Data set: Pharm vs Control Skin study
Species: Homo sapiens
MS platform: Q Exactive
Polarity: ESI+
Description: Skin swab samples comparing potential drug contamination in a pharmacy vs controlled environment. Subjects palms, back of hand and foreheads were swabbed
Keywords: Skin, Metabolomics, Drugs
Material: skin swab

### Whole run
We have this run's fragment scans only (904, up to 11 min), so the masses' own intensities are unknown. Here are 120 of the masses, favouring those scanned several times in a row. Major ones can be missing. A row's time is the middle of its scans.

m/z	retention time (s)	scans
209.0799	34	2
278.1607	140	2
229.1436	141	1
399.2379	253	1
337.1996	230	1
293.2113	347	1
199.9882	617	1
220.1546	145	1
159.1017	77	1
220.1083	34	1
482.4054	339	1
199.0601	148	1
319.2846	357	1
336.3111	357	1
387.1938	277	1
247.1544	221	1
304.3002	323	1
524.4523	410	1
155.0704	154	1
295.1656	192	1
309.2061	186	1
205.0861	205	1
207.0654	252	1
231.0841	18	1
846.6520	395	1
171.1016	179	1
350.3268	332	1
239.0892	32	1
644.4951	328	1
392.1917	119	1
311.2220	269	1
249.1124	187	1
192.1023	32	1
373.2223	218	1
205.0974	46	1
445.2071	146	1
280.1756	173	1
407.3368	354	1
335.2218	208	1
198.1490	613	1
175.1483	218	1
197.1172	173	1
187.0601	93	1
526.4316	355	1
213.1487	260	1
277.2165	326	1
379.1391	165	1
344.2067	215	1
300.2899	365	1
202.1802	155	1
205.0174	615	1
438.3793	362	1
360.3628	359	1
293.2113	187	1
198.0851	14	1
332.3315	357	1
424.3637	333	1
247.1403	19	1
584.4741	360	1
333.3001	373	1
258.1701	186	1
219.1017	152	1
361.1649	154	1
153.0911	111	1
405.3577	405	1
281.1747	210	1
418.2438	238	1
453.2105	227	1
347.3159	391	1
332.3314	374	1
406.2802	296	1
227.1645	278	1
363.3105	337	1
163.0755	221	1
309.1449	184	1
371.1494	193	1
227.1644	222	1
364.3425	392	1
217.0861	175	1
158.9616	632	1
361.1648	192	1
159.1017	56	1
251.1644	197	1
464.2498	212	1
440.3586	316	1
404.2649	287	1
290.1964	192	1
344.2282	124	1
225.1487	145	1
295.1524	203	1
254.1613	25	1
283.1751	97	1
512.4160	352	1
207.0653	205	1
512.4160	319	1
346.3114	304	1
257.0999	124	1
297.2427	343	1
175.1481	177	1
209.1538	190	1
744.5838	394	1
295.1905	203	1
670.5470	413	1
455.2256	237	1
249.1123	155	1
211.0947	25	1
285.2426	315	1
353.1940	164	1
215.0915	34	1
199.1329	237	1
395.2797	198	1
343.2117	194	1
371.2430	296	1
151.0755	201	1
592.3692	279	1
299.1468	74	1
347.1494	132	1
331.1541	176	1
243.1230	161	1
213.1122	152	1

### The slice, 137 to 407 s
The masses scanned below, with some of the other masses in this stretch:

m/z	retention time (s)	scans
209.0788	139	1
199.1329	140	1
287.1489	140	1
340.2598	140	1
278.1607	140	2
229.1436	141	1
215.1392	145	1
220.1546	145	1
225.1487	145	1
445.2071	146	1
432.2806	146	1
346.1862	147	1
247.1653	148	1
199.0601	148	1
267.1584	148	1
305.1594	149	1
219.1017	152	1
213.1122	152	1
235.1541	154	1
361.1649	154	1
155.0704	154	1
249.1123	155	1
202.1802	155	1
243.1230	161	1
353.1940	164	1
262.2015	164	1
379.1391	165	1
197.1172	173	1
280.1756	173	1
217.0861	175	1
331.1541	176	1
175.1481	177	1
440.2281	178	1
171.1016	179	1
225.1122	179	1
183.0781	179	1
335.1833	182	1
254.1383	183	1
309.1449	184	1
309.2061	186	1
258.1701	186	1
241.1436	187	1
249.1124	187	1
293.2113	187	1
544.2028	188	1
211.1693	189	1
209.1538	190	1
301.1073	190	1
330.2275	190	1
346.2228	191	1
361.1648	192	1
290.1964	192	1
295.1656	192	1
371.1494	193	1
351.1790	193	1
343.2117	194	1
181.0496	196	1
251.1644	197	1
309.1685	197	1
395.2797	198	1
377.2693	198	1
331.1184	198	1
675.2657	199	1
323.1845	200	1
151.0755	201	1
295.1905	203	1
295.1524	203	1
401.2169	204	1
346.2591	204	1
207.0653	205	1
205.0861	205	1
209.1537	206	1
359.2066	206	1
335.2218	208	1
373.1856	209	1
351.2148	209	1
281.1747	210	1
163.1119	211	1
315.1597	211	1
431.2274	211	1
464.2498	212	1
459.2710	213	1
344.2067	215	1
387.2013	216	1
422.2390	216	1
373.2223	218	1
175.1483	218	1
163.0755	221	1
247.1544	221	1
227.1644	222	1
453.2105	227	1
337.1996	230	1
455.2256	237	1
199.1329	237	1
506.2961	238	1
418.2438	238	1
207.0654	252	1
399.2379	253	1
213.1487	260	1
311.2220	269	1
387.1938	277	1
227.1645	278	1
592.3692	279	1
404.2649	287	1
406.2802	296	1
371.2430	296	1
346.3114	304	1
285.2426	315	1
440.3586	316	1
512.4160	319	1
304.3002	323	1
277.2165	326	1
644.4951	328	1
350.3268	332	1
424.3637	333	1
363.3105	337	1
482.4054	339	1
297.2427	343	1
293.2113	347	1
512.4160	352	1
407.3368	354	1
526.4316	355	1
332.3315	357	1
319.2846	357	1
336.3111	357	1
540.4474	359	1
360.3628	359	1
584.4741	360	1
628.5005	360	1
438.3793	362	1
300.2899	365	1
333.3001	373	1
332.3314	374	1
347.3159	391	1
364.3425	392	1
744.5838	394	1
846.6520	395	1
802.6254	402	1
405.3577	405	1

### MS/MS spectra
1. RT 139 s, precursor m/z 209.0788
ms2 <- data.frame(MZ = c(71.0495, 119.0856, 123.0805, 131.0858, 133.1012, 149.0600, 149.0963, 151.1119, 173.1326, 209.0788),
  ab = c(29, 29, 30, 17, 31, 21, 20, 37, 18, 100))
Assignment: Ion C9H14NaO4+, likely [M+Na]+ of C9H14O4; structure open. Another ion of the same compound would help confirm this. (p = 0.81).
Peaks:
- m/z 71.0495 C4H7O+
- m/z 123.0805 C8H11O+
- m/z 149.0600 C9H9O2+
- m/z 209.0788 C9H14NaO4+ (precursor)

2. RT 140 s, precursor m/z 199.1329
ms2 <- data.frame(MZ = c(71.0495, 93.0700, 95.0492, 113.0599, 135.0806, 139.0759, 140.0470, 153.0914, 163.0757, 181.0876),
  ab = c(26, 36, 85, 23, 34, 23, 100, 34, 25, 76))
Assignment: Ion C11H19O3+, likely [M+H]+ of C11H18O3; structure open. (p = 0.84).
Peaks:
- m/z 71.0495 C4H7O+
- m/z 93.0700 C7H9+
- m/z 95.0492 C6H7O+
- m/z 113.0599 C6H9O2+
- m/z 135.0806 C9H11O+
- m/z 139.0759 C8H11O2+
- m/z 153.0914 C9H13O2+

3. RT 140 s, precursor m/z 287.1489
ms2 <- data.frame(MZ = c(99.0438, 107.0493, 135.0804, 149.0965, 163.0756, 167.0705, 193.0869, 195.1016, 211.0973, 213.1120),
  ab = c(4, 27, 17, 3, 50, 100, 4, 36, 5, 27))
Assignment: [M+H]+ of C14H22O6; best candidate, uncertain: COc1cc(CCCO)cc(OC)c1OC(CO)CO. (p = 0.67). Class: Benzene and substituted derivatives.
Peaks:
- m/z 107.0493 C7H7O+
- m/z 135.0804 C9H11O+
- m/z 167.0705 C9H11O3+
- m/z 193.0869 C11H13O3+
- m/z 195.1016 C11H15O3+
- m/z 211.0973 C11H15O4+
- m/z 213.1120 C11H17O4+
Structure candidates for C14H22O6 [M+H]+, most likely first:
- COc1cc(CCCO)cc(OC)c1OC(CO)CO 0.67
- something else 0.33

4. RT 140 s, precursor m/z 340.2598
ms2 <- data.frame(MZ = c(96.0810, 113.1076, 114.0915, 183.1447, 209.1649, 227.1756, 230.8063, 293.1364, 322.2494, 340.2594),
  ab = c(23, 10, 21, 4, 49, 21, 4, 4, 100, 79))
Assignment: Likely O=C1CCCCCNC(=O)CCCCCNC(=O)CCCCCN1 (C18H33N3O3, [M+H]+). (p = 0.74). Class: Lactams.
Peaks:
- m/z 96.0810 C6H10N+
- m/z 113.1076 C6H13N2+
- m/z 114.0915 C6H12NO+
- m/z 209.1649 C12H21N2O+
- m/z 227.1756 C12H23N2O2+
- m/z 322.2494 C18H32N3O2+
- m/z 340.2594 C18H34N3O3+ (precursor)
Structure candidates for C18H33N3O3 [M+H]+, most likely first:
- O=C1CCCCCNC(=O)CCCCCNC(=O)CCCCCN1 0.74
- something else 0.26

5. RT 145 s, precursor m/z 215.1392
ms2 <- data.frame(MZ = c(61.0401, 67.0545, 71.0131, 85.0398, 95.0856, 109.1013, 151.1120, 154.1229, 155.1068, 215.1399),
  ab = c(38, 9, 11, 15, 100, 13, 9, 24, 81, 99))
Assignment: [M+H]+ of C10H18N2O3; best candidate, uncertain: Dethiobiotin, CC1NC(=O)NC1CCCCCC(=O)O. (p = 0.58).
Peaks:
- m/z 67.0545 C5H7+
- m/z 71.0131 C3H3O2+
- m/z 85.0398 C3H5N2O+
- m/z 95.0856 C7H11+
- m/z 109.1013 C8H13+
- m/z 154.1229 C9H16NO+
- m/z 155.1068 C9H15O2+
- m/z 215.1399 C10H19N2O3+ (precursor)
Structure candidates for C10H18N2O3 [M+H]+, most likely first:
- Dethiobiotin, CC1NC(=O)NC1CCCCCC(=O)O 0.58
- something else 0.42

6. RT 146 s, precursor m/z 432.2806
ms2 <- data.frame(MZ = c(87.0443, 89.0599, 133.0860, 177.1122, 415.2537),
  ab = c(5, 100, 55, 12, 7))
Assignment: Likely Nonaethylene glycol, OCCOCCOCCOCCOCCOCCOCCOCCOCCO (C18H38O10, [M+NH4]+). (p = 0.88). Class: Organooxygen compounds.
Peaks:
- m/z 87.0443 C4H7O2+
- m/z 89.0599 C4H9O2+ from *CCOCCO
- m/z 133.0860 C6H13O3+ from *CCOCCOCCO
- m/z 177.1122 C8H17O4+ from *CCOCCOCCOCCO
- m/z 415.2537 C18H39O10+
Structure candidates for C18H38O10 [M+NH4]+, most likely first:
- Nonaethylene glycol, OCCOCCOCCOCCOCCOCCOCCOCCOCCO 0.88
- something else 0.12

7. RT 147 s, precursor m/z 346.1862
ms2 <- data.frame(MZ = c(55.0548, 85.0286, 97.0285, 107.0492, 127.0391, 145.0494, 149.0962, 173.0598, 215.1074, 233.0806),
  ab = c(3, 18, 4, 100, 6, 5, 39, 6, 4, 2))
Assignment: Likely Rhododendrin, CC(CCc1ccc(O)cc1)OC1OC(CO)C(O)C(O)C1O or a close isomer (C16H24O7, [M+NH4]+). (p = 0.70). Class: Fatty Acyls.
Peaks:
- m/z 85.0286 C4H5O2+
- m/z 97.0285 C5H5O2+
- m/z 107.0492 C7H7O+
- m/z 127.0391 C6H7O3+
- m/z 145.0494 C6H9O4+
- m/z 149.0962 C10H13O+
- m/z 173.0598 C11H9O2+

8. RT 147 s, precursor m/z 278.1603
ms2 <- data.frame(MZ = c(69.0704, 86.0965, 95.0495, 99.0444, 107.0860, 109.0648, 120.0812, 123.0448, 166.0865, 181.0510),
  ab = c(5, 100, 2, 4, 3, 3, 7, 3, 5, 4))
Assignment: Tentative composition C12H24NO6+. A better scan would help confirm this. (p = 0.87).
Peaks:
- m/z 69.0704 C5H9+
- m/z 99.0444 C5H7O2+
- m/z 166.0865 C9H12NO2+

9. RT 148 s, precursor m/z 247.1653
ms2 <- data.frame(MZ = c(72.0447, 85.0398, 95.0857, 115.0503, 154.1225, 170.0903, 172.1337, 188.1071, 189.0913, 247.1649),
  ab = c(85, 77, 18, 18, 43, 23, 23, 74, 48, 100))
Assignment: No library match. Formula: undetermined. Losses from the precursor: C2H5NO2 to 172.1337. Fragments with one fitting formula: 172.1337 C9H18NO2+, 154.1225 C9H16NO+, 115.0503 C4H7N2O2+, 95.0857 C7H11+, 85.0398 C3H5N2O+, 72.0447 C3H6NO+.

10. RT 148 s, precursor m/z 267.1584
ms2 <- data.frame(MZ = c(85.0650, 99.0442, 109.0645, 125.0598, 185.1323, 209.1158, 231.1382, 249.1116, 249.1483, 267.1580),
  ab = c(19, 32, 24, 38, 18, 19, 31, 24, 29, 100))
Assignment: Tentative composition C15H23O4+. A better scan would help confirm this. (p = 0.90).
Peaks:
- m/z 85.0650 C5H9O+
- m/z 99.0442 C5H7O2+
- m/z 109.0645 C7H9O+
- m/z 125.0598 C7H9O2+
- m/z 185.1323 C14H17+
- m/z 231.1382 C15H19O2+
- m/z 249.1483 C15H21O3+
- m/z 267.1580 C15H23O4+ (precursor)

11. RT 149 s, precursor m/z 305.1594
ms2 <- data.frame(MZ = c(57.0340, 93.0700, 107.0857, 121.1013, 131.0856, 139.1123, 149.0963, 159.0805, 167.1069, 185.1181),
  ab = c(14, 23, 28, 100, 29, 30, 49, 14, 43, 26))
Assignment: Ion C14H25O7+, likely [M+H]+ of C14H24O7; structure open. (p = 0.79).
Peaks:
- m/z 57.0340 C3H5O+
- m/z 93.0700 C7H9+
- m/z 107.0857 C8H11+
- m/z 121.1013 C9H13+
- m/z 131.0856 C10H11+
- m/z 139.1123 C9H15O+
- m/z 149.0963 C10H13O+
- m/z 159.0805 C11H11O+
- m/z 167.1069 C10H15O2+
- m/z 185.1181 C10H17O3+

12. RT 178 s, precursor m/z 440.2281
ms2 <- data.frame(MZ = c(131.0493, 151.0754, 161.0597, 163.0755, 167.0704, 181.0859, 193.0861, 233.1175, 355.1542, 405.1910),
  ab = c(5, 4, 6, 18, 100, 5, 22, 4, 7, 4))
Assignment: [M+NH4]+ of C22H30O8; best candidate, uncertain: 5,5'-Dimethoxysecoisolariciresinol, COc1cc(CC(CO)C(CO)Cc2cc(OC)c(O)c(OC)c2)cc(OC)c1O. (p = 0.54). Class: Dibenzylbutane lignans.
Peaks:
- m/z 131.0493 C9H7O+
- m/z 151.0754 C9H11O2+
- m/z 161.0597 C10H9O2+
- m/z 163.0755 C10H11O2+
- m/z 167.0704 C9H11O3+
- m/z 181.0859 C10H13O3+
- m/z 193.0861 C11H13O3+
- m/z 355.1542 C21H23O5+
Structure candidates for C22H30O8 [M+NH4]+, most likely first:
- 5,5'-Dimethoxysecoisolariciresinol, COc1cc(CC(CO)C(CO)Cc2cc(OC)c(O)c(OC)c2)cc(OC)c1O 0.54
- something else 0.46

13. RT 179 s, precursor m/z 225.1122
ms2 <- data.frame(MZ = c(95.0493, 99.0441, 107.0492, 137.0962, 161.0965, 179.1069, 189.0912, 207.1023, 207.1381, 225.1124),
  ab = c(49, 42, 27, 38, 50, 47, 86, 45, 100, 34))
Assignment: Ion formula C12H17O4+; adduct and structure open. (p = 1.00).
Peaks:
- m/z 95.0493 C6H7O+
- m/z 99.0441 C5H7O2+
- m/z 107.0492 C7H7O+
- m/z 137.0962 C9H13O+
- m/z 161.0965 C11H13O+
- m/z 179.1069 C11H15O2+
- m/z 189.0912 C12H13O2+
- m/z 207.1023 C12H15O3+
- m/z 225.1124 C12H17O4+ (precursor)

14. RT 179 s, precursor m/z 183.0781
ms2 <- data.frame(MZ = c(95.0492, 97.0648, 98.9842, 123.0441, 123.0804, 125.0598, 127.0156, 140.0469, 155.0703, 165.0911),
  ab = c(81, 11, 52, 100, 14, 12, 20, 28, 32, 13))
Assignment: Ion formula C6H16O4P+; adduct and structure open. Some main peaks are unassigned, so the spectrum may be mixed.

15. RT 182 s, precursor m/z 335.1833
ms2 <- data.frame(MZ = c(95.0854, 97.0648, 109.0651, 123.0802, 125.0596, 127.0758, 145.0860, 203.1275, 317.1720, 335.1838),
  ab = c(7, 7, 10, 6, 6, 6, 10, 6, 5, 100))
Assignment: [M+Na]+ of C17H28O5; a weak lead is Arteether, CCOC1OC2OC3(C)CCC4C(C)CCC(C1C)C24OO3 or something close to it. (p = 0.60). Class: Prenol lipids.
Peaks:
- m/z 95.0854 C7H11+
- m/z 97.0648 C6H9O+
- m/z 109.0651 C7H9O+
- m/z 123.0802 C8H11O+
- m/z 125.0596 C7H9O2+
- m/z 127.0758 C7H11O2+
- m/z 145.0860 C7H13O3+
- m/z 203.1275 C10H19O4+
- m/z 317.1720 C17H26NaO4+
- m/z 335.1838 C17H28NaO5+ (precursor)
Structure candidates for C17H28O5 [M+Na]+, most likely first:
- Arteether, CCOC1OC2OC3(C)CCC4C(C)CCC(C1C)C24OO3 0.39
- something else 0.61

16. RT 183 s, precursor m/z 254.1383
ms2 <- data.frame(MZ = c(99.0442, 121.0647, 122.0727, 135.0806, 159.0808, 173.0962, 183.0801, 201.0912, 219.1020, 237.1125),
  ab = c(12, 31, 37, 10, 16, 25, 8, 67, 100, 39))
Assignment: Tentative composition C13H20NO4+. (p = 0.53).
Peaks:
- m/z 99.0442 C5H7O2+
- m/z 121.0647 C8H9O+
- m/z 122.0727 C8H10O+•
- m/z 135.0806 C9H11O+
- m/z 159.0808 C11H11O+
- m/z 173.0962 C12H13O+
- m/z 183.0801 C13H11O+
- m/z 201.0912 C13H13O2+
- m/z 219.1020 C13H15O3+
- m/z 237.1125 C13H17O4+

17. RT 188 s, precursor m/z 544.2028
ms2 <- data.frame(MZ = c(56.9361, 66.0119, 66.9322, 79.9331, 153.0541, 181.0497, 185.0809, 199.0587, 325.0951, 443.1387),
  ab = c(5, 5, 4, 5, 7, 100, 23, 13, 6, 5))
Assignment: [M+NH4]+ of C24H30O13; a weak lead is COc1cc(C(=O)OCC2OC(Oc3cc(OC)c(OC)c(OC)c3)C(O)C(O)C2O)cc(OC)c1O or something close to it. (p = 0.52). Class: Tannins. A better scan would help confirm this.
Peaks:
- m/z 153.0541 C8H9O3+
- m/z 181.0497 C9H9O4+
- m/z 185.0809 C9H13O4+
Structure candidates for C24H30O13 [M+NH4]+, most likely first:
- COc1cc(C(=O)OCC2OC(Oc3cc(OC)c(OC)c(OC)c3)C(O)C(O)C2O)cc(OC)c1O 0.14
- COc1cc(OC)c(OC2OC(COC(=O)c3cc(OC)c(O)c(OC)c3)C(O)C(O)C2O)c(OC)c1 (in silico) 0.04
- something else 0.82

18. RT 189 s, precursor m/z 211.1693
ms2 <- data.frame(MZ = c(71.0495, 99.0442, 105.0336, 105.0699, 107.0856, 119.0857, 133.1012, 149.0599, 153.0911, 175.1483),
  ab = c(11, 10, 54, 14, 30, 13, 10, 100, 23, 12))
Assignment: Ion formula C13H23O2+; adduct and structure open.

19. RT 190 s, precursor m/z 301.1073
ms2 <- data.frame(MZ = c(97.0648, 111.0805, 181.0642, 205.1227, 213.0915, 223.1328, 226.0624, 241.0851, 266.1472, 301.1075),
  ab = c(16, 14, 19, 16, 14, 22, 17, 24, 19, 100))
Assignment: Ion formula C17H17O5+; adduct and structure open. (p = 0.97).
Peaks:
- m/z 97.0648 C6H9O+
- m/z 111.0805 C7H11O+
- m/z 181.0642 C13H9O+
- m/z 213.0915 C14H13O2+
- m/z 226.0624 C14H10O3+•
- m/z 301.1075 C17H17O5+ (precursor)

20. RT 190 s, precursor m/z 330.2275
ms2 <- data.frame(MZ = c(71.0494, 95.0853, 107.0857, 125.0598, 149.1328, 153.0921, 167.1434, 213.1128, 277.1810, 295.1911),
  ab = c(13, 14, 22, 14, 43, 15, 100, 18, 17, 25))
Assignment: Ion C17H32NO5+, likely [M+NH4]+ of C17H28O5; structure open. (p = 0.90).
Peaks:
- m/z 71.0494 C4H7O+
- m/z 95.0853 C7H11+
- m/z 107.0857 C8H11+
- m/z 125.0598 C7H9O2+
- m/z 149.1328 C11H17+
- m/z 153.0921 C9H13O2+
- m/z 167.1434 C11H19O+
- m/z 213.1128 C11H17O4+
- m/z 277.1810 C17H25O3+
- m/z 295.1911 C17H27O4+

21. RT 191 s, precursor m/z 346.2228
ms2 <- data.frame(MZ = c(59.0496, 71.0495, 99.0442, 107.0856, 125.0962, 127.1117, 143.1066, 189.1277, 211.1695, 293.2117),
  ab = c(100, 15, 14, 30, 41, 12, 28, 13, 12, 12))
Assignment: Ion C17H32NO6+, likely [M+NH4]+ of C17H28O6; structure open. (p = 0.84).
Peaks:
- m/z 59.0496 C3H7O+
- m/z 71.0495 C4H7O+
- m/z 99.0442 C5H7O2+
- m/z 107.0856 C8H11+
- m/z 125.0962 C8H13O+
- m/z 127.1117 C8H15O+
- m/z 143.1066 C8H15O2+
- m/z 189.1277 C13H17O+
- m/z 211.1695 C13H23O2+

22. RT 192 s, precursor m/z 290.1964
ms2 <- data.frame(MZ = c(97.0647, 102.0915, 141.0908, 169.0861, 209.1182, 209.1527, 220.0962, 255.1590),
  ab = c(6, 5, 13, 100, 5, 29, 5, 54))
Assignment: Ion C14H28NO5+, likely [M+NH4]+ of C14H24O5; structure open. Some main peaks are unassigned, so the spectrum may be mixed.

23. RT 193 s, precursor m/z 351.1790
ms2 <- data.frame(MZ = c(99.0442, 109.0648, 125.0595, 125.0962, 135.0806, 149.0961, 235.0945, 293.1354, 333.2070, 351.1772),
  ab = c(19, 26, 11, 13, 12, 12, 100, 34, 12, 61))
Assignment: Comes out with scan 21, and together they fit one molecule, C17H28O6, as [M+NH4]+ there and [M+Na]+ here. That would make the ion C17H28NaO6+.
Peaks:
- m/z 99.0442 C5H7O2+
- m/z 109.0648 C7H9O+
- m/z 125.0595 C7H9O2+
- m/z 125.0962 C8H13O+
- m/z 135.0806 C9H11O+
- m/z 149.0961 C10H13O+
- m/z 235.0945 C11H16NaO4+
- m/z 293.1354 C14H22NaO5+
- m/z 351.1772 C17H28NaO6+ (precursor)

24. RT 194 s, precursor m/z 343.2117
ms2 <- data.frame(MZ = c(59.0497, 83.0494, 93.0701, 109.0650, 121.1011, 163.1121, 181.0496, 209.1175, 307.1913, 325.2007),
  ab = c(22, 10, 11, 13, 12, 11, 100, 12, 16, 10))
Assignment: Ion C18H31O6+, likely [M+H]+ of C18H30O6; structure open. (p = 0.79).
Peaks:
- m/z 59.0497 C3H7O+
- m/z 83.0494 C5H7O+
- m/z 93.0701 C7H9+
- m/z 109.0650 C7H9O+
- m/z 121.1011 C9H13+
- m/z 163.1121 C11H15O+
- m/z 181.0496 C9H9O4+
- m/z 209.1175 C12H17O3+
- m/z 307.1913 C18H27O4+
- m/z 325.2007 C18H29O5+

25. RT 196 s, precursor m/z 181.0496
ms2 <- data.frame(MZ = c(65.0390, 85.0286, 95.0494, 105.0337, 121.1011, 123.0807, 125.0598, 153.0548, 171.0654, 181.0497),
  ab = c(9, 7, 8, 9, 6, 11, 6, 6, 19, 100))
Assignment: Ion formula C9H9O4+; adduct and structure open. (p = 1.00).
Peaks:
- m/z 65.0390 C5H5+
- m/z 85.0286 C4H5O2+
- m/z 95.0494 C6H7O+
- m/z 105.0337 C7H5O+
- m/z 125.0598 C7H9O2+
- m/z 153.0548 C8H9O3+
- m/z 181.0497 C9H9O4+ (precursor)

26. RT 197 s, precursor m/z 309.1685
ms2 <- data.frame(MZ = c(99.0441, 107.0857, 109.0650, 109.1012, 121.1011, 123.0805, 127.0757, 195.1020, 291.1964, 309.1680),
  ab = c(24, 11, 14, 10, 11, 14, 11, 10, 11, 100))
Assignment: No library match. Formula: undetermined. Fragments with one fitting formula: 127.0757 C7H11O2+, 123.0805 C8H11O+, 121.1011 C9H13+, 109.1012 C8H13+, 109.0650 C7H9O+, 107.0857 C8H11+, 99.0441 C5H7O2+.

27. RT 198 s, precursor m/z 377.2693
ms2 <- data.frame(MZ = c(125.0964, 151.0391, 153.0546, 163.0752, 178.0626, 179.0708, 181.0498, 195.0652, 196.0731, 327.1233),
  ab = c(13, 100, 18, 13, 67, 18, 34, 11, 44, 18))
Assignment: Tentative composition C23H37O4+. (p = 0.56).
Peaks:
- m/z 125.0964 C8H13O+
- m/z 151.0391 C8H7O3+
- m/z 153.0546 C8H9O3+
- m/z 163.0752 C10H11O2+
- m/z 178.0626 C10H10O3+•
- m/z 179.0708 C10H11O3+
- m/z 181.0498 C9H9O4+
- m/z 195.0652 C10H11O4+
- m/z 196.0731 C10H12O4+•

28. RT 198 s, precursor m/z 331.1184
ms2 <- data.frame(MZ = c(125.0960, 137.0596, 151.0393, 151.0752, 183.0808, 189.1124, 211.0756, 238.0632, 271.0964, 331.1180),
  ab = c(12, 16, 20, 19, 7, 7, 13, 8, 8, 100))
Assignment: Tentative composition C18H19O6+. (p = 0.59).
Peaks:
- m/z 125.0960 C8H13O+
- m/z 137.0596 C8H9O2+
- m/z 151.0393 C8H7O3+
- m/z 151.0752 C9H11O2+
- m/z 183.0808 C13H11O+
- m/z 211.0756 C14H11O2+
- m/z 238.0632 C15H10O3+•
- m/z 271.0964 C16H15O4+
- m/z 331.1180 C18H19O6+ (precursor)

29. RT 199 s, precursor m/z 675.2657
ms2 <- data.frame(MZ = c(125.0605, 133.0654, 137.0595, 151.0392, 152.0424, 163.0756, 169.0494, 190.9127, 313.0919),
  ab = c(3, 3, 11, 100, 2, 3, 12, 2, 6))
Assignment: [M+H]+ of C34H42O14; a weak lead is COc1cc(CC(CO)C(CO)Cc2ccc(OC3OC(COC(=O)c4ccc(O)c(OC)c4)C(O)C(O)C3O)c(OC)c2)ccc1O or something close to it. (p = 0.52).
Peaks:
- m/z 137.0595 C8H9O2+
- m/z 151.0392 C8H7O3+
- m/z 169.0494 C8H9O4+
- m/z 313.0919 C14H17O8+
Structure candidates for C34H42O14 [M+H]+, most likely first:
- COc1cc(CC(CO)C(CO)Cc2ccc(OC3OC(COC(=O)c4ccc(O)c(OC)c4)C(O)C(O)C3O)c(OC)c2)ccc1O 0.41
- something else 0.59

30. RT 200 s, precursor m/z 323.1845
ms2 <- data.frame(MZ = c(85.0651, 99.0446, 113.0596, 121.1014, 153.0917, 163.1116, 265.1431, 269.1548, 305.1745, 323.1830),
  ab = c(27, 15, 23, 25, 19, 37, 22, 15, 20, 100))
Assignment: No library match. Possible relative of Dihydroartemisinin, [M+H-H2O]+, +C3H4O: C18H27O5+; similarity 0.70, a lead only. Formula: undetermined. Losses from the precursor: H2O to 305.1745. Fragments with one fitting formula: 163.1116 C11H15O+, 121.1014 C9H13+, 113.0596 C6H9O2+, 99.0446 C5H7O2+, 85.0651 C5H9O+.

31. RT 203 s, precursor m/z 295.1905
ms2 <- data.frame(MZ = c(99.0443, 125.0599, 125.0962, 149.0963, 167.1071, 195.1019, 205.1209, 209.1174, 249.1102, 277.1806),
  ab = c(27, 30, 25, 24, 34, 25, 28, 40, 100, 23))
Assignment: Ion formula C17H27O4+; adduct and structure open. (p = 0.98).
Peaks:
- m/z 99.0443 C5H7O2+
- m/z 125.0599 C7H9O2+
- m/z 125.0962 C8H13O+
- m/z 149.0963 C10H13O+
- m/z 167.1071 C10H15O2+
- m/z 195.1019 C11H15O3+
- m/z 209.1174 C12H17O3+
- m/z 277.1806 C17H25O3+

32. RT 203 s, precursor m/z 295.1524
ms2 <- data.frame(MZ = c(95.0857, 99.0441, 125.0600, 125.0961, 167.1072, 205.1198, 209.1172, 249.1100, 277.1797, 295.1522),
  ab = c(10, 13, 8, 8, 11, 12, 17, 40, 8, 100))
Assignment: Tentative composition C14H24NaO5+. Another ion of the same compound would help confirm this. (p = 0.86).
Peaks:
- m/z 95.0857 C7H11+
- m/z 99.0441 C5H7O2+
- m/z 125.0600 C7H9O2+
- m/z 125.0961 C8H13O+
- m/z 167.1072 C10H15O2+
- m/z 205.1198 C11H18NaO2+
- m/z 209.1172 C12H17O3+
- m/z 249.1100 C12H18NaO4+
- m/z 295.1522 C14H24NaO5+ (precursor)

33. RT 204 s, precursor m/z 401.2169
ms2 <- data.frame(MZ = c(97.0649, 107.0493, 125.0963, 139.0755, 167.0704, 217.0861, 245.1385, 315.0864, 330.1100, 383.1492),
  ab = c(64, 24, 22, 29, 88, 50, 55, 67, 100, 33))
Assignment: Tentative composition C20H33O8+. The call may need more than this one scan. (p = 0.66).
Peaks:
- m/z 97.0649 C6H9O+
- m/z 107.0493 C7H7O+
- m/z 125.0963 C8H13O+
- m/z 139.0755 C8H11O2+
- m/z 167.0704 C9H11O3+
- m/z 217.0861 C13H13O3+
- m/z 245.1385 C12H21O5+

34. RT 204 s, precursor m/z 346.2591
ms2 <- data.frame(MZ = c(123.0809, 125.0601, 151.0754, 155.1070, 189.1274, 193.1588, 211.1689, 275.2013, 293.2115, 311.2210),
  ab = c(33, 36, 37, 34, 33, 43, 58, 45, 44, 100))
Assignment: Ion C18H36NO5+, likely [M+NH4]+ of C18H32O5; structure open. (p = 0.78).
Peaks:
- m/z 123.0809 C8H11O+
- m/z 125.0601 C7H9O2+
- m/z 151.0754 C9H11O2+
- m/z 155.1070 C9H15O2+
- m/z 189.1274 C13H17O+
- m/z 211.1689 C13H23O2+
- m/z 275.2013 C18H27O2+
- m/z 293.2115 C18H29O3+

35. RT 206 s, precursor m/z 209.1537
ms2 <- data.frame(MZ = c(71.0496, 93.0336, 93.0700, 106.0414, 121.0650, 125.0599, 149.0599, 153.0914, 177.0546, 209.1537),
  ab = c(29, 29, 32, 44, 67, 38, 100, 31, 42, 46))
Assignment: Ion formula C13H21O2+; adduct and structure open. (p = 1.00).
Peaks:
- m/z 71.0496 C4H7O+
- m/z 93.0336 C6H5O+
- m/z 93.0700 C7H9+
- m/z 106.0414 C7H6O+•
- m/z 121.0650 C8H9O+
- m/z 125.0599 C7H9O2+
- m/z 153.0914 C9H13O2+
- m/z 209.1537 C13H21O2+ (precursor)

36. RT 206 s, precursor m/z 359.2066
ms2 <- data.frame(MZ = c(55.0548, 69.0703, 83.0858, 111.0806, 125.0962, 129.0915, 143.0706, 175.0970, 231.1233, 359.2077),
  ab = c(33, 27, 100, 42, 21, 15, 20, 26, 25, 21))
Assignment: Tentative composition C18H31O7+. (p = 0.57).
Peaks:
- m/z 55.0548 C4H7+
- m/z 69.0703 C5H9+
- m/z 83.0858 C6H11+
- m/z 111.0806 C7H11O+
- m/z 125.0962 C8H13O+
- m/z 129.0915 C7H13O2+
- m/z 143.0706 C7H11O3+
- m/z 175.0970 C8H15O4+
- m/z 231.1233 C11H19O5+
- m/z 359.2077 C18H31O7+ (precursor)
Structure candidates for C18H30O7 [M+H]+, most likely first:
- 9-[(8-carboxyoctanoyl)oxy]-9-oxononanoic acid, O=C(O)CCCCCCCC(=O)OC(=O)CCCCCCCC(=O)O 0.16
- something else 0.84

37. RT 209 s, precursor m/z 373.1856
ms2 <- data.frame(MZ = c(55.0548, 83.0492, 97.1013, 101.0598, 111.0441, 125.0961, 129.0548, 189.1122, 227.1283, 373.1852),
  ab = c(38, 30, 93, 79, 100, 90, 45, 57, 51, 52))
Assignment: Ion C18H29O8+, likely [M+H]+ of C18H28O8; structure open. A better scan would help confirm this. (p = 0.81).
Peaks:
- m/z 55.0548 C4H7+
- m/z 83.0492 C5H7O+
- m/z 97.1013 C7H13+
- m/z 101.0598 C5H9O2+
- m/z 111.0441 C6H7O2+
- m/z 125.0961 C8H13O+
- m/z 129.0548 C6H9O3+
- m/z 189.1122 C9H17O4+
- m/z 227.1283 C12H19O4+
- m/z 373.1852 C18H29O8+ (precursor)
Structure candidates for C18H28O8 [M+H]+, most likely first:
- O=C1CCCCC(=O)OCCOC(=O)CCCCC(=O)OCCCCO1 (in silico) 0.10
- something else 0.90

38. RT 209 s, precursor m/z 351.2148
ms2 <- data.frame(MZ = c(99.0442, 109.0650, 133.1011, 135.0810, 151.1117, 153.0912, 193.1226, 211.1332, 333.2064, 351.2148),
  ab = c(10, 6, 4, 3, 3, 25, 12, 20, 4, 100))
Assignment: Elutes with scan 34, and together they fit one molecule, C18H32O5, as [M+NH4]+ there and [M+Na]+ here. So this ion is probably C18H32NaO5+.
Peaks:
- m/z 99.0442 C5H7O2+
- m/z 109.0650 C7H9O+
- m/z 133.1011 C10H13+
- m/z 135.0810 C9H11O+
- m/z 151.1117 C10H15O+
- m/z 153.0912 C9H13O2+
- m/z 193.1226 C12H17O2+
- m/z 211.1332 C12H19O3+
- m/z 351.2148 C18H32NaO5+ (precursor)

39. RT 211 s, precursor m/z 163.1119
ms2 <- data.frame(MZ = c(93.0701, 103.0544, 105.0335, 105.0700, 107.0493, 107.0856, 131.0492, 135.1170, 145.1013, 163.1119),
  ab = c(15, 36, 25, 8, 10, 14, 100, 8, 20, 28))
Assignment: Ion formula C11H15O+; adduct and structure open. (p = 1.00).
Peaks:
- m/z 93.0701 C7H9+
- m/z 103.0544 C8H7+
- m/z 105.0335 C7H5O+
- m/z 105.0700 C8H9+
- m/z 107.0493 C7H7O+
- m/z 107.0856 C8H11+
- m/z 135.1170 C10H15+
- m/z 145.1013 C11H13+
- m/z 163.1119 C11H15O+ (precursor)
Structure candidates for C11H16O2 [M+H-H2O]+, most likely first:
- Dihydroactinidiolide, CC1(C)CCCC2(C)OC(=O)C=C12 0.04
- 3-hydroxy-3,7-dimethyl-2,3a,4,7a-tetrahydro-1H-inden-5-one, CC1=CC(=O)CC2C1CCC2(C)O 0.04
- CCC(O)C=CC=CC=CC(C)=O (in silico) 0.03
- something else 0.89

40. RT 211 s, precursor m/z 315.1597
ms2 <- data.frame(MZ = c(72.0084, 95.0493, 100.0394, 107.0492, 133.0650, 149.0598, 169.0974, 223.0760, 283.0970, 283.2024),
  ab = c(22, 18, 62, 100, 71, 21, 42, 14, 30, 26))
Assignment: [M+H]+ of C19H22O4; a weak lead is Platyphyllonol, O=C(CCc1ccc(O)cc1)CC(O)CCc1ccc(O)cc1 or something close to it. (p = 0.54).
Peaks:
- m/z 95.0493 C6H7O+
- m/z 107.0492 C7H7O+
- m/z 133.0650 C9H9O+
- m/z 149.0598 C9H9O2+
Structure candidates for C19H22O4 [M+H]+, most likely first:
- Platyphyllonol, O=C(CCc1ccc(O)cc1)CC(O)CCc1ccc(O)cc1 0.15
- something else 0.85

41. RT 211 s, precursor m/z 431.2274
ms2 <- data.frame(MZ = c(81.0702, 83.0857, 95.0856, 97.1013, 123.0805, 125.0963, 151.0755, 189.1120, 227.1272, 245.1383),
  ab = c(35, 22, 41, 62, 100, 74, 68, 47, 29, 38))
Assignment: Tentative composition C21H35O9+.
Peaks:
- m/z 81.0702 C6H9+
- m/z 83.0857 C6H11+
- m/z 95.0856 C7H11+
- m/z 97.1013 C7H13+
- m/z 123.0805 C8H11O+
- m/z 125.0963 C8H13O+
- m/z 151.0755 C9H11O2+
- m/z 189.1120 C9H17O4+
- m/z 227.1272 C12H19O4+
- m/z 245.1383 C12H21O5+

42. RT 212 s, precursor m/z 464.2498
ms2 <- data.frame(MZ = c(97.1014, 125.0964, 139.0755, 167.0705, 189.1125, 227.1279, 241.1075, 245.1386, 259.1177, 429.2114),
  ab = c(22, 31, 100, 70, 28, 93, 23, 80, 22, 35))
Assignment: Tentative composition C21H38NO10+.
Peaks:
- m/z 97.1014 C7H13+
- m/z 125.0964 C8H13O+
- m/z 139.0755 C8H11O2+
- m/z 167.0705 C9H11O3+
- m/z 189.1125 C9H17O4+
- m/z 227.1279 C12H19O4+
- m/z 241.1075 C12H17O5+
- m/z 245.1386 C12H21O5+
- m/z 259.1177 C12H19O6+
- m/z 429.2114 C21H33O9+

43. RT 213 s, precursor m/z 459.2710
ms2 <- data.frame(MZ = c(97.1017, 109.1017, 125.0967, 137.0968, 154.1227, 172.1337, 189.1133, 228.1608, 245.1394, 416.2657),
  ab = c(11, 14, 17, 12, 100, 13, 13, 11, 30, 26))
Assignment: Ion C22H39N2O8+, likely [M+H]+ of C22H38N2O8; structure open. (p = 0.90).
Peaks:
- m/z 97.1017 C7H13+
- m/z 109.1017 C8H13+
- m/z 125.0967 C8H13O+
- m/z 137.0968 C9H13O+
- m/z 154.1227 C9H16NO+
- m/z 172.1337 C9H18NO2+
- m/z 245.1394 C12H21O5+
- m/z 416.2657 C21H38NO7+

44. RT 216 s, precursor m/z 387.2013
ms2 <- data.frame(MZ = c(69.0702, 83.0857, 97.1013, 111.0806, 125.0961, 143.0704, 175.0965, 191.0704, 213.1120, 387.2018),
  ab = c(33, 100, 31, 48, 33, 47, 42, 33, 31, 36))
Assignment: Tentative composition C19H31O8+. (p = 0.88).
Peaks:
- m/z 69.0702 C5H9+
- m/z 83.0857 C6H11+
- m/z 97.1013 C7H13+
- m/z 111.0806 C7H11O+
- m/z 125.0961 C8H13O+
- m/z 143.0704 C7H11O3+
- m/z 175.0965 C8H15O4+
- m/z 191.0704 C11H11O3+
- m/z 213.1120 C11H17O4+
- m/z 387.2018 C19H31O8+ (precursor)

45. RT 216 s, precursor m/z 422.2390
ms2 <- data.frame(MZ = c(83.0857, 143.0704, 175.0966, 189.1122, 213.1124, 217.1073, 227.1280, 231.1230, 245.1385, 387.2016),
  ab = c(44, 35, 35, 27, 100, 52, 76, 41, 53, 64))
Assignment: Tentative composition C19H36NO9+.
Peaks:
- m/z 83.0857 C6H11+
- m/z 143.0704 C7H11O3+
- m/z 175.0966 C8H15O4+
- m/z 189.1122 C9H17O4+
- m/z 213.1124 C11H17O4+
- m/z 217.1073 C10H17O5+
- m/z 227.1280 C12H19O4+
- m/z 231.1230 C11H19O5+
- m/z 245.1385 C12H21O5+
- m/z 387.2016 C19H31O8+

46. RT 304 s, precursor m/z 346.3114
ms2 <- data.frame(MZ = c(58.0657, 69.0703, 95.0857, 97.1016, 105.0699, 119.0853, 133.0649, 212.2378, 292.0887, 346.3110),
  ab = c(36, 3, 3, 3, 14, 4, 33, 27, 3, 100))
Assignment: Ion C23H40NO+, likely [M]+ of C23H40NO; structure open. (p = 0.85).
Peaks:
- m/z 58.0657 C3H8N+
- m/z 69.0703 C5H9+
- m/z 95.0857 C7H11+
- m/z 97.1016 C7H13+
- m/z 105.0699 C8H9+
- m/z 119.0853 C9H11+
- m/z 133.0649 C9H9O+
- m/z 212.2378 C14H30N+
- m/z 346.3110 C23H40NO+ (precursor)
Structure candidates for C23H40NO [M]+, most likely first:
- CCCCCCCCCCCC[N+](C)(C)Cc1ccc(C(C)=O)cc1 (in silico) 0.20
- dodecyl-dimethyl-[(2R)-1-oxo-1-phenylpropan-2-yl]azanium, CCCCCCCCCCCC[N+](C)(C)C(C)C(=O)c1ccccc1 0.03
- something else 0.77

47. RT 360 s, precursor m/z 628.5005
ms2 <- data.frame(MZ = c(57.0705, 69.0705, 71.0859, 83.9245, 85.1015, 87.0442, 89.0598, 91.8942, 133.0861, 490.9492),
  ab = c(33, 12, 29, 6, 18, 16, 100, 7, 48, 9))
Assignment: [M+NH4]+ of C32H66O10; a weak lead is CCCCCCCCCCCCCCOCCOCCOCCOCCOCCOCCOCCOCCOCCO or something close to it. (p = 0.54). Class: Organooxygen compounds.
Peaks:
- m/z 57.0705 C4H9+
- m/z 69.0705 C5H9+
- m/z 71.0859 C5H11+
- m/z 85.1015 C6H13+
- m/z 87.0442 C4H7O2+
- m/z 89.0598 C4H9O2+
- m/z 133.0861 C6H13O3+

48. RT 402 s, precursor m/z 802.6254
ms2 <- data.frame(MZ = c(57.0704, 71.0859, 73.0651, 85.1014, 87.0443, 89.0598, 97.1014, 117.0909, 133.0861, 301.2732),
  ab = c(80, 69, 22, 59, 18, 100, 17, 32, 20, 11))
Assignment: Tentative composition C41H88NO13+. (p = 0.67).
Peaks:
- m/z 57.0704 C4H9+
- m/z 71.0859 C5H11+
- m/z 73.0651 C4H9O+
- m/z 85.1014 C6H13+
- m/z 87.0443 C4H7O2+
- m/z 89.0598 C4H9O2+
- m/z 97.1014 C7H13+
- m/z 117.0909 C6H13O2+
- m/z 133.0861 C6H13O3+
- m/z 301.2732 C18H37O3+
Structure candidates for C41H84O13 [M+NH4]+, most likely first:
- CCCCCCCCCCCCCOCCOCCOCCOCCOCCOCCOCCOCCOCCOCCOCCOCCOCCCC 0.15
- CCCCCCCCCCCCCCCCCOCCOCCOCCOCCOCCOCCOCCOCCOCCOCCOCCOCCO 0.08
- something else 0.77

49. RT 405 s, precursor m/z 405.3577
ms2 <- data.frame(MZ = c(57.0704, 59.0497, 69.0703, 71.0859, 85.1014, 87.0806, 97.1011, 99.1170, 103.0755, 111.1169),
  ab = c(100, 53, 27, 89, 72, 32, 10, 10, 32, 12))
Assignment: Ion C23H49O5+, likely [M+H]+ of C23H48O5; structure open. (p = 0.79).
Peaks:
- m/z 57.0704 C4H9+
- m/z 59.0497 C3H7O+
- m/z 69.0703 C5H9+
- m/z 71.0859 C5H11+
- m/z 85.1014 C6H13+
- m/z 87.0806 C5H11O+
- m/z 97.1011 C7H13+
- m/z 99.1170 C7H15+
- m/z 103.0755 C5H11O2+
- m/z 111.1169 C8H15+

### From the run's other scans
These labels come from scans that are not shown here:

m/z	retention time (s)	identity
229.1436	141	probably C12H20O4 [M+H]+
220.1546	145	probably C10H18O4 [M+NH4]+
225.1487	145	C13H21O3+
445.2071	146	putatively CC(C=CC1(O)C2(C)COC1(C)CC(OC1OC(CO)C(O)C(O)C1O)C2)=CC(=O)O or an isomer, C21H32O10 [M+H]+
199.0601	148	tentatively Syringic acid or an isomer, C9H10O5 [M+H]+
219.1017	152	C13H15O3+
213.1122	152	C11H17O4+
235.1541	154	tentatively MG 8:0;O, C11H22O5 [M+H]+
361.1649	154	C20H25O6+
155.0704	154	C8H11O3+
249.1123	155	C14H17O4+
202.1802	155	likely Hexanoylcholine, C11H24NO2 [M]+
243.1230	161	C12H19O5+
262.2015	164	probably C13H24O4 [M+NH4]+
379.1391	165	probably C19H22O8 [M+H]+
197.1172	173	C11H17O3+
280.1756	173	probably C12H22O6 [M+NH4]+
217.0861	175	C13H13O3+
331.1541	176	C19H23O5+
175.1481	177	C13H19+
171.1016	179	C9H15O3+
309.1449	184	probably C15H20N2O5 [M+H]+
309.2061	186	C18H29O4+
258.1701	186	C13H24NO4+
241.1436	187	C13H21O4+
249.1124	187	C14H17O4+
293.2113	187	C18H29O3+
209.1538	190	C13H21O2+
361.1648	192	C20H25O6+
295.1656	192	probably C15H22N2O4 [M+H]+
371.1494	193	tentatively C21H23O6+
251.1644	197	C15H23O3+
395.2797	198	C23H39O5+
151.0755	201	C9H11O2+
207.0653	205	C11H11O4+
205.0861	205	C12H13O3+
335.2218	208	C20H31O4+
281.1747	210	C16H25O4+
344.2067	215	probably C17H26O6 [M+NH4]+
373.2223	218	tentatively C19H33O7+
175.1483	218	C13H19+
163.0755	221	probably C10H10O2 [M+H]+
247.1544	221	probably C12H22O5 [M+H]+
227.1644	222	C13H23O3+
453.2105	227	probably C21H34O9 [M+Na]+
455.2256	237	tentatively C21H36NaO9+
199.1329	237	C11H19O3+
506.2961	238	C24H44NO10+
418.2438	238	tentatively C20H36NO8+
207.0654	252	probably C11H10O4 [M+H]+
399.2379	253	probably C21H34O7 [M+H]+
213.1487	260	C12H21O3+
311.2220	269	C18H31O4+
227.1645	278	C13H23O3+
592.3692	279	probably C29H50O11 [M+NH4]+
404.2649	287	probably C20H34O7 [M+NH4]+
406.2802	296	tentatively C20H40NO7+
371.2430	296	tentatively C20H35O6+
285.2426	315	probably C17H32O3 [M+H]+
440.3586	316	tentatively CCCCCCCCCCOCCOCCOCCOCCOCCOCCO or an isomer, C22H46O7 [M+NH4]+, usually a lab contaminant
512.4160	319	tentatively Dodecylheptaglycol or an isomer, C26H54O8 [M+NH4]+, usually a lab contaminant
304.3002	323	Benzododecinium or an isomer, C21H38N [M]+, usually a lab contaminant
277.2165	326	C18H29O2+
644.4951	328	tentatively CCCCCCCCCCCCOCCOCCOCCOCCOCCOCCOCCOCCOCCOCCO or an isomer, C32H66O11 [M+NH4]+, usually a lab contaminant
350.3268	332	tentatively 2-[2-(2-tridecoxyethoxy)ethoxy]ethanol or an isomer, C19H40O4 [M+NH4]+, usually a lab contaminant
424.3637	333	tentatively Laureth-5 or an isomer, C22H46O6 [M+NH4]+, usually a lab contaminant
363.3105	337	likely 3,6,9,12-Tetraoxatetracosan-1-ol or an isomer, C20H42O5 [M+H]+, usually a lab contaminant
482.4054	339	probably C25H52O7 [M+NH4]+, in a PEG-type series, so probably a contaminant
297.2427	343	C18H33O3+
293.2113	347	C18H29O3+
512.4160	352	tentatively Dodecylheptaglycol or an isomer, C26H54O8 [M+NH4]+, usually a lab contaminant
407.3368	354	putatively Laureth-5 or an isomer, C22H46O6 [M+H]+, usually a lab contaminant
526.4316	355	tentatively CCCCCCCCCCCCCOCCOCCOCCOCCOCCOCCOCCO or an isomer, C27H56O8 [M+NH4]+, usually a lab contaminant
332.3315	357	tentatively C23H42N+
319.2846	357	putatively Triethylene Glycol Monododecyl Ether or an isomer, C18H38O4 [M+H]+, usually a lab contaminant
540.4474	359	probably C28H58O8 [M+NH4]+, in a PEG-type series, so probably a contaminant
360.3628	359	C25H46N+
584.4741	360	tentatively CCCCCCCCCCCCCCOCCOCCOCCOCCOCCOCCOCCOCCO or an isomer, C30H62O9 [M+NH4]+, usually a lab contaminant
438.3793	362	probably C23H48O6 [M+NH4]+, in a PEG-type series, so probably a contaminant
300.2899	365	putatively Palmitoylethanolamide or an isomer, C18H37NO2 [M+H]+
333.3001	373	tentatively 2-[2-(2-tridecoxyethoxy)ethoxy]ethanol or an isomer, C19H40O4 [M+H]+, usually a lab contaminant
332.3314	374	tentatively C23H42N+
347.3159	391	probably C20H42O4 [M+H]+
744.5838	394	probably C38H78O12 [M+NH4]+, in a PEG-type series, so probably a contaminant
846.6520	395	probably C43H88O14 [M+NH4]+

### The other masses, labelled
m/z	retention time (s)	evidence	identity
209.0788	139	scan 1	probably C9H14O4 [M+Na]+
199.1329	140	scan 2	probably C11H18O3 [M+H]+
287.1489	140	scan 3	tentatively COc1cc(CCCO)cc(OC)c1OC(CO)CO, C14H22O6 [M+H]+
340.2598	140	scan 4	likely O=C1CCCCCNC(=O)CCCCCNC(=O)CCCCCN1, C18H33N3O3 [M+H]+, usually a lab contaminant
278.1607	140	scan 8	tentatively C12H24NO6+
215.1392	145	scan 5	tentatively Dethiobiotin, C10H18N2O3 [M+H]+
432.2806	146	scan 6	likely Nonaethylene glycol, C18H38O10 [M+NH4]+, usually a lab contaminant
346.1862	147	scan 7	likely Rhododendrin or an isomer, C16H24O7 [M+NH4]+
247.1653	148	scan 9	not assigned
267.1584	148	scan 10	tentatively C15H23O4+
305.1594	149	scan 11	probably C14H24O7 [M+H]+
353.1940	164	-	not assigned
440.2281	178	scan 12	tentatively 5,5'-Dimethoxysecoisolariciresinol, C22H30O8 [M+NH4]+
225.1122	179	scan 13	C12H17O4+
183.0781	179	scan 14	probably C6H16O4P+ (the spectrum may be mixed)
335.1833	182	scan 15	tentatively Arteether or an isomer, C17H28O5 [M+Na]+
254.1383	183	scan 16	tentatively C13H20NO4+
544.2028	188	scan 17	tentatively COc1cc(C(=O)OCC2OC(Oc3cc(OC)c(OC)c(OC)c3)C(O)C(O)C2O)cc(OC)c1O or an isomer, C24H30O13 [M+NH4]+
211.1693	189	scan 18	probably C13H23O2+
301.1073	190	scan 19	C17H17O5+
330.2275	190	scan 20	probably C17H28O5 [M+NH4]+
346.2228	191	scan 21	probably C17H28O6 [M+NH4]+
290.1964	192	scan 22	probably C14H24O5 [M+NH4]+ (the spectrum may be mixed)
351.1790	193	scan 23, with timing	probably [M+Na]+ of the molecule that gives 346.2228 (C17H28O6)
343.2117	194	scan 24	probably C18H30O6 [M+H]+
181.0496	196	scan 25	C9H9O4+
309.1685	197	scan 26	not assigned
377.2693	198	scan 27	tentatively C23H37O4+
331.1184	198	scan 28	tentatively C18H19O6+
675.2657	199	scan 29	tentatively COc1cc(CC(CO)C(CO)Cc2ccc(OC3OC(COC(=O)c4ccc(O)c(OC)c4)C(O)C(O)C3O)c(OC)c2)ccc1O or an isomer, C34H42O14 [M+H]+
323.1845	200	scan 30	not assigned
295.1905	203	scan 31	C17H27O4+
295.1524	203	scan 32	tentatively C14H24NaO5+
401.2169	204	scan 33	tentatively C20H33O8+
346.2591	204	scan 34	probably C18H32O5 [M+NH4]+
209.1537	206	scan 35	C13H21O2+
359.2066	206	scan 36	tentatively C18H31O7+
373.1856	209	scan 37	probably C18H28O8 [M+H]+
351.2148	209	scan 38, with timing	probably [M+Na]+ of the molecule that gives 346.2591 (C18H32O5)
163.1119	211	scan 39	C11H15O+
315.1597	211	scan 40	tentatively Platyphyllonol or an isomer, C19H22O4 [M+H]+
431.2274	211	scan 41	tentatively C21H35O9+
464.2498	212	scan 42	tentatively C21H38NO10+
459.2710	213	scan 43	probably C22H38N2O8 [M+H]+
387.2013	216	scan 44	tentatively C19H31O8+
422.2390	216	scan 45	tentatively C19H36NO9+
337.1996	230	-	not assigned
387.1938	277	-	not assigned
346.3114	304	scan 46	probably C23H40NO [M]+
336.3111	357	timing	probably [M+NH4]+ of the molecule that gives 319.2846 (putatively Triethylene Glycol Monododecyl Ether or an isomer), usually a lab contaminant
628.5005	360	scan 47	tentatively CCCCCCCCCCCCCCOCCOCCOCCOCCOCCOCCOCCOCCOCCO or an isomer, C32H66O10 [M+NH4]+, usually a lab contaminant
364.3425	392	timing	probably [M+NH4]+ of the molecule that gives 347.3159 (C20H42O4)
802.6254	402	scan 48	tentatively C41H88NO13+
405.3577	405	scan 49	probably C23H48O5 [M+H]+

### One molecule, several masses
- At 191 s, 2 masses probably come from one molecule, C17H28O6: 346.2228 [M+NH4]+ and 351.1790 [M+Na]+.
- At 204 s, 2 masses probably come from one molecule, C18H32O5: 346.2591 [M+NH4]+ and 351.2148 [M+Na]+.
- At 357 s, 2 masses probably come from one molecule, putatively Triethylene Glycol Monododecyl Ether or an isomer (C18H38O4), usually a lab contaminant: 319.2846 [M+H]+ and 336.3111 [M+NH4]+.
- At 391 s, 2 masses probably come from one molecule, C20H42O4: 347.3159 [M+H]+ and 364.3425 [M+NH4]+.